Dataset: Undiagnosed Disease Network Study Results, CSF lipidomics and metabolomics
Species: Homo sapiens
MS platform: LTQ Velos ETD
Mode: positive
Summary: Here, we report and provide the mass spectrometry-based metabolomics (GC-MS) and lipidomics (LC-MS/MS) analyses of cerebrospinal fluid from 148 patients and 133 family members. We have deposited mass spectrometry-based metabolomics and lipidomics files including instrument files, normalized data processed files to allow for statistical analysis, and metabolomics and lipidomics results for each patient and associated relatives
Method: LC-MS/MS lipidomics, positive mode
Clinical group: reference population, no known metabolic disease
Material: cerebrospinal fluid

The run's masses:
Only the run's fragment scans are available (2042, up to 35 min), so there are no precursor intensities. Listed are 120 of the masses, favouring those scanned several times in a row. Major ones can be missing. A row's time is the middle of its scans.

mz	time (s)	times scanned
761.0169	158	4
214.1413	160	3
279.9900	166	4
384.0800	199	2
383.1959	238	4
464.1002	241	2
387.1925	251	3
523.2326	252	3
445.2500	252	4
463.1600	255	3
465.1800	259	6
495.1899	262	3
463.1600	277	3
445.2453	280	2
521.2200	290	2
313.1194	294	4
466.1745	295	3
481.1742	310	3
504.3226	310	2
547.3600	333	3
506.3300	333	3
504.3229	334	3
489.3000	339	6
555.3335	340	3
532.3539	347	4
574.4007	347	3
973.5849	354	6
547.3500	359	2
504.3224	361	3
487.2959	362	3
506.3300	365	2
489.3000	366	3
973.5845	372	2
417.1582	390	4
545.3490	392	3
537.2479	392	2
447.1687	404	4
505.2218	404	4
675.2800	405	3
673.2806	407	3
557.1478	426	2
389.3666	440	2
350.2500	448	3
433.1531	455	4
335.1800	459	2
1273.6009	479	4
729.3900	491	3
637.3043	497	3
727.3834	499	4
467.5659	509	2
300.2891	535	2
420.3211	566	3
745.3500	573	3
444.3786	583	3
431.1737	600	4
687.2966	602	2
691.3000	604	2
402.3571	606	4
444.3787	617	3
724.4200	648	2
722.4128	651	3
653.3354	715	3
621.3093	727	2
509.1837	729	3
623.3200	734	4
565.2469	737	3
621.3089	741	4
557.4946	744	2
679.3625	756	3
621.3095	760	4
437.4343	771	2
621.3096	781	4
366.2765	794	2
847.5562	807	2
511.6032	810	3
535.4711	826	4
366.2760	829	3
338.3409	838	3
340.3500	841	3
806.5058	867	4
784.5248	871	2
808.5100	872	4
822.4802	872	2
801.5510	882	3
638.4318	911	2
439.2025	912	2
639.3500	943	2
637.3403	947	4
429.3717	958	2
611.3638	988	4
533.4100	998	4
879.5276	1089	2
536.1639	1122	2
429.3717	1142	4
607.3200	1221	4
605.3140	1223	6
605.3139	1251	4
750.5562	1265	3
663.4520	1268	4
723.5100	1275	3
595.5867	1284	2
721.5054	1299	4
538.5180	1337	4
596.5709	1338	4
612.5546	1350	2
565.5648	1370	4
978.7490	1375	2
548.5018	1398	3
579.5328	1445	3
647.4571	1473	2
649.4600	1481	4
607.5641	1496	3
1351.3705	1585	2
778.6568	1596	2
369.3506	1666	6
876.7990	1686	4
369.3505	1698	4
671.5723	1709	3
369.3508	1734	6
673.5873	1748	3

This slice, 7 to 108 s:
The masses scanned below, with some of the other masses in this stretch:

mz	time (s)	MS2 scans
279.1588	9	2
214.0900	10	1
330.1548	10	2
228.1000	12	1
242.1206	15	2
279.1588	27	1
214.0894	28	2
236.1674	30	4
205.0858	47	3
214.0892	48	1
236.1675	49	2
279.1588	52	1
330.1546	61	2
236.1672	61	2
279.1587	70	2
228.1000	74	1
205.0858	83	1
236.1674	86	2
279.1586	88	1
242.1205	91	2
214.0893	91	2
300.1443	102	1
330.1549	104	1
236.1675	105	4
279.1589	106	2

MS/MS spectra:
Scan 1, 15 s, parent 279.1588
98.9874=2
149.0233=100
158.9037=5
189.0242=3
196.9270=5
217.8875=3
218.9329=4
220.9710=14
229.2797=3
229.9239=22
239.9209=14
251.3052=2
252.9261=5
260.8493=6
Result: Ion formula C16H23O4+; adduct and structure open. This scan alone may not settle the call. (p = 0.98).
Peak assignments: 149.0233 C8H5O3+ (C8H18O lost)

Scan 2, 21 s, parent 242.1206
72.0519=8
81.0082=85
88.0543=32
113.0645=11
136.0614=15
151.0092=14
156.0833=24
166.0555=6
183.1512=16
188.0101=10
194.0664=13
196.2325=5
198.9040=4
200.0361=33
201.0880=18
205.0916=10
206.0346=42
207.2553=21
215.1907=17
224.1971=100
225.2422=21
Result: Ion formula probably C12H20NO2S+. This scan alone may not settle the call. Some main peaks are unassigned, so the spectrum may be mixed.

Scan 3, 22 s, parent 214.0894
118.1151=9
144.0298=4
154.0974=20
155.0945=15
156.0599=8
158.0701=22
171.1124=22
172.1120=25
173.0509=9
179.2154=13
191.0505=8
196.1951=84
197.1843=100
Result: Ion formula probably C10H16NO2S+. This scan alone may not settle the call. Some main peaks are unassigned, so the spectrum may be mixed.

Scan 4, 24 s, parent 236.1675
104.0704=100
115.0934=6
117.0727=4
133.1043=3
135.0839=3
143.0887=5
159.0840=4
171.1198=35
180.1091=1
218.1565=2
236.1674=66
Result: Tentative formulas, best first: C11H26NO2S+ 0.88. If right, neutral C11H25NO2S, [M+H]+. If C11H26NO2S+: assigned product ions: 171.1198 C10H19S+, 143.0887 C8H15S+, 104.0704 C4H10NO2+. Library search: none.

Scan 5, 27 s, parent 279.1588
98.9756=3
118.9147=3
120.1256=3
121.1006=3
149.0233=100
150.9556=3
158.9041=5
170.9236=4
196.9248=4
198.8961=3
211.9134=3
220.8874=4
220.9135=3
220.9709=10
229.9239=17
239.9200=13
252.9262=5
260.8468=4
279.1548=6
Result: C16H23O4+; most likely C16H22O4 as [M+H]+. No structure assigned. (p = 0.83). Class: Benzene and substituted derivatives. This scan alone may not settle the call.
Peak assignments: 149.0233 C8H5O3+ (C8H18O lost)

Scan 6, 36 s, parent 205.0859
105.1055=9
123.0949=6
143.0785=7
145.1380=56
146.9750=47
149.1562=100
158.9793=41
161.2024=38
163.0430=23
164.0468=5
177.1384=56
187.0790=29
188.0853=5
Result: Ion formula probably C12H13O3+. This scan alone may not settle the call. Some main peaks are unassigned, so the spectrum may be mixed.

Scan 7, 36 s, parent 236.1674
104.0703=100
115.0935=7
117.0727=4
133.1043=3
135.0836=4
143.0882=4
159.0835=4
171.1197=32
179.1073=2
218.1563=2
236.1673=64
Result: Tentative formulas, best first: C11H26NO2S+ 0.88. If right, neutral C11H25NO2S, [M+H]+. If C11H26NO2S+: assigned product ions: 171.1197 C10H19S+, 159.0835 C8H15OS+, 135.0836 C6H15OS+, 117.0727 C6H13S+, 104.0703 C4H10NO2+. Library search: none.

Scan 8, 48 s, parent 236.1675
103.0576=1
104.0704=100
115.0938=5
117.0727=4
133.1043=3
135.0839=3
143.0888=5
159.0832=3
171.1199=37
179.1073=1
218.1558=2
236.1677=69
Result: Tentative formulas, best first: C11H26NO2S+ 0.84. If right, neutral C11H25NO2S, [M+H]+. If C11H26NO2S+: fragments: 171.1199 C10H19S+, 143.0888 C8H15S+, 117.0727 C6H13S+, 104.0704 C4H10NO2+. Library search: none.

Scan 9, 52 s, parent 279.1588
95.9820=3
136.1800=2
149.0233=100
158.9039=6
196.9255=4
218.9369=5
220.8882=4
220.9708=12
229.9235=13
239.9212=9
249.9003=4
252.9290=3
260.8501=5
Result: C16H23O4+; most likely C16H22O4 as [M+H]+. No structure assigned. (p = 0.84). Class: Benzene and substituted derivatives. This scan alone may not settle the call.
Peak assignments: 149.0233 C8H5O3+ (C8H18O lost)

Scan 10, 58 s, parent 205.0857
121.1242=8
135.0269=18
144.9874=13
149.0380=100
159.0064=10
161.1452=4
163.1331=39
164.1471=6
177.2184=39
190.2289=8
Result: Ion formula probably C12H13O3+. Some main peaks are unassigned, so the spectrum may be mixed.

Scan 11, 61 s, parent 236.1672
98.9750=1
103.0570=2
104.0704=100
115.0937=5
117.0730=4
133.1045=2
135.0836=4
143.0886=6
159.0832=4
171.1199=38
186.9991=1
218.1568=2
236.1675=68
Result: Tentative formulas, best first: C11H26NO2S+ 0.88. If right, neutral C11H25NO2S, [M+H]+. If C11H26NO2S+: assigned product ions: 171.1199 C10H19S+, 159.0832 C8H15OS+, 143.0886 C8H15S+, 117.0730 C6H13S+, 104.0704 C4H10NO2+. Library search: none.

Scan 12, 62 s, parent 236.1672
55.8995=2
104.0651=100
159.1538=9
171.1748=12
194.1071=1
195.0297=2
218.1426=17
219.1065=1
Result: Fragments with one fitting formula: 171.1748 C11H23O+. Tentative formulas, best first: C11H26NO2S+ 0.45. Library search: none.

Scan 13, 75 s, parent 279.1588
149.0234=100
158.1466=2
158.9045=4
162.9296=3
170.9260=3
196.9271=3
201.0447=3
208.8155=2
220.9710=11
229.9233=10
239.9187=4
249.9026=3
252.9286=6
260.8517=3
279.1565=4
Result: C16H23O4+; most likely C16H22O4 as [M+H]+. No structure assigned. (p = 0.84). Class: Benzene and substituted derivatives. This scan alone may not settle the call.
Ranked candidates for C16H22O4 [M+H]+: Dibutyl phthalate, CCCCOC(=O)c1ccccc1C(=O)OCCCC (0.09); Diisobutyl phthalate, CC(C)COC(=O)c1ccccc1C(=O)OCC(C)C (0.03); other (0.88)
Peak assignments: 279.1565 precursor; 149.0234 C8H5O3+ (C8H18O lost)

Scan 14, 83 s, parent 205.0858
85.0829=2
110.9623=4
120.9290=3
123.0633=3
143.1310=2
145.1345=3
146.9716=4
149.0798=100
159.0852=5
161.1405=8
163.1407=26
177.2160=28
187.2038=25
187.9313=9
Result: Ion formula probably C12H13O3+. This scan alone may not settle the call. Some main peaks are unassigned, so the spectrum may be mixed.

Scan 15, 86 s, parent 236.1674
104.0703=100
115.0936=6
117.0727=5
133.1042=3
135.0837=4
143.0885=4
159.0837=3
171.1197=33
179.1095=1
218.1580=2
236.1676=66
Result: Tentative formulas, best first: C11H26NO2S+ 0.89. If right, neutral C11H25NO2S, [M+H]+. If C11H26NO2S+: assigned product ions: 171.1197 C10H19S+, 117.0727 C6H13S+, 104.0703 C4H10NO2+. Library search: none.

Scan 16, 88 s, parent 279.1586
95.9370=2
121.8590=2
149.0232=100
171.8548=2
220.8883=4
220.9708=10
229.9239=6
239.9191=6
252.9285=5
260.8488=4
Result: C16H23O4+; most likely C16H22O4 as [M+H]+. No structure assigned. (p = 0.91). Class: Benzene and substituted derivatives. This scan alone may not settle the call.
Peak assignments: 149.0232 C8H5O3+ (C8H18O lost)

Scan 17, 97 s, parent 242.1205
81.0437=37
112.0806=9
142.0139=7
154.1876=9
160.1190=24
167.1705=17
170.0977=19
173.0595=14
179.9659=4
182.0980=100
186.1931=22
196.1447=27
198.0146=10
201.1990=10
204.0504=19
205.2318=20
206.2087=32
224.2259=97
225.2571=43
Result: Ion formula probably C12H20NO2S+. This scan alone may not settle the call. Some main peaks are unassigned, so the spectrum may be mixed.

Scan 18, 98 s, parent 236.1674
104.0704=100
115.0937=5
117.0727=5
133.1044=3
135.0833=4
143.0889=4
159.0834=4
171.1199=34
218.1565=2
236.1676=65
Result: Tentative formulas, best first: C11H26NO2S+ 0.89. If right, neutral C11H25NO2S, [M+H]+. If C11H26NO2S+: fragments: 171.1199 C10H19S+, 159.0834 C8H15OS+, 143.0889 C8H15S+, 117.0727 C6H13S+, 104.0704 C4H10NO2+. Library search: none.

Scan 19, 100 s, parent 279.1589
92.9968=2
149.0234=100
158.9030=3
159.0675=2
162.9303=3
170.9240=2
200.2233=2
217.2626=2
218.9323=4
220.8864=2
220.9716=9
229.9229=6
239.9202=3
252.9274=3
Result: C16H23O4+; most likely C16H22O4 as [M+H]+. No structure assigned. (p = 0.89). Class: Benzene and substituted derivatives. This scan alone may not settle the call.
Ranked candidates for C16H22O4 [M+H]+: Dibutyl phthalate, CCCCOC(=O)c1ccccc1C(=O)OCCCC (0.26); Diisobutyl phthalate, CC(C)COC(=O)c1ccccc1C(=O)OCC(C)C (0.05); Octyl hydrogen phthalate, CCCCCCCCOC(=O)c1ccccc1C(=O)O (0.05); Butyl isobutyl phthalate, CCCCOC(=O)c1ccccc1C(=O)OCC(C)C (0.03); other (0.61)
Peak assignments: 149.0234 C8H5O3+ (C8H18O lost)

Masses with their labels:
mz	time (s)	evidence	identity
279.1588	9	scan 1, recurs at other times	probably C16H23O4+ (perhaps background, or a peak's tail)
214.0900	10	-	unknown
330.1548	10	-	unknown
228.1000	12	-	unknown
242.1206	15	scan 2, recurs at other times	tentatively C12H20NO2S+ (the spectrum may be mixed) (perhaps background, or a peak's tail)
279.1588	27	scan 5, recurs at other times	probably C16H22O4 [M+H]+ (perhaps background, or a peak's tail)
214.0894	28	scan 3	tentatively C10H16NO2S+ (the spectrum may be mixed)
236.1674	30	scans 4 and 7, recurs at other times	unknown (perhaps background, or a peak's tail)
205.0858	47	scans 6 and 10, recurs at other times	tentatively C12H13O3+ (the spectrum may be mixed) (perhaps background, or a peak's tail)
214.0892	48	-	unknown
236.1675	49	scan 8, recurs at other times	unknown (perhaps background, or a peak's tail)
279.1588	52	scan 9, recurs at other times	probably C16H22O4 [M+H]+ (perhaps background, or a peak's tail)
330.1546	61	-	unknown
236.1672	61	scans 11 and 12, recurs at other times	unknown (perhaps background, or a peak's tail)
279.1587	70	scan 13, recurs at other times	probably C16H22O4 [M+H]+ (perhaps background, or a peak's tail)
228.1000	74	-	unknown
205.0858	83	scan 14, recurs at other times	tentatively C12H13O3+ (the spectrum may be mixed) (perhaps background, or a peak's tail)
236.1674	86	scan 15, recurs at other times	unknown (perhaps background, or a peak's tail)
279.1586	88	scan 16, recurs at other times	probably C16H22O4 [M+H]+ (perhaps background, or a peak's tail)
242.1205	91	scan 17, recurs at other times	tentatively C12H20NO2S+ (the spectrum may be mixed) (perhaps background, or a peak's tail)
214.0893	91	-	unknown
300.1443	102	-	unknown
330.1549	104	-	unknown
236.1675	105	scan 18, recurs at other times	unknown (perhaps background, or a peak's tail)
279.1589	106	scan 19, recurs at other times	probably C16H22O4 [M+H]+ (perhaps background, or a peak's tail)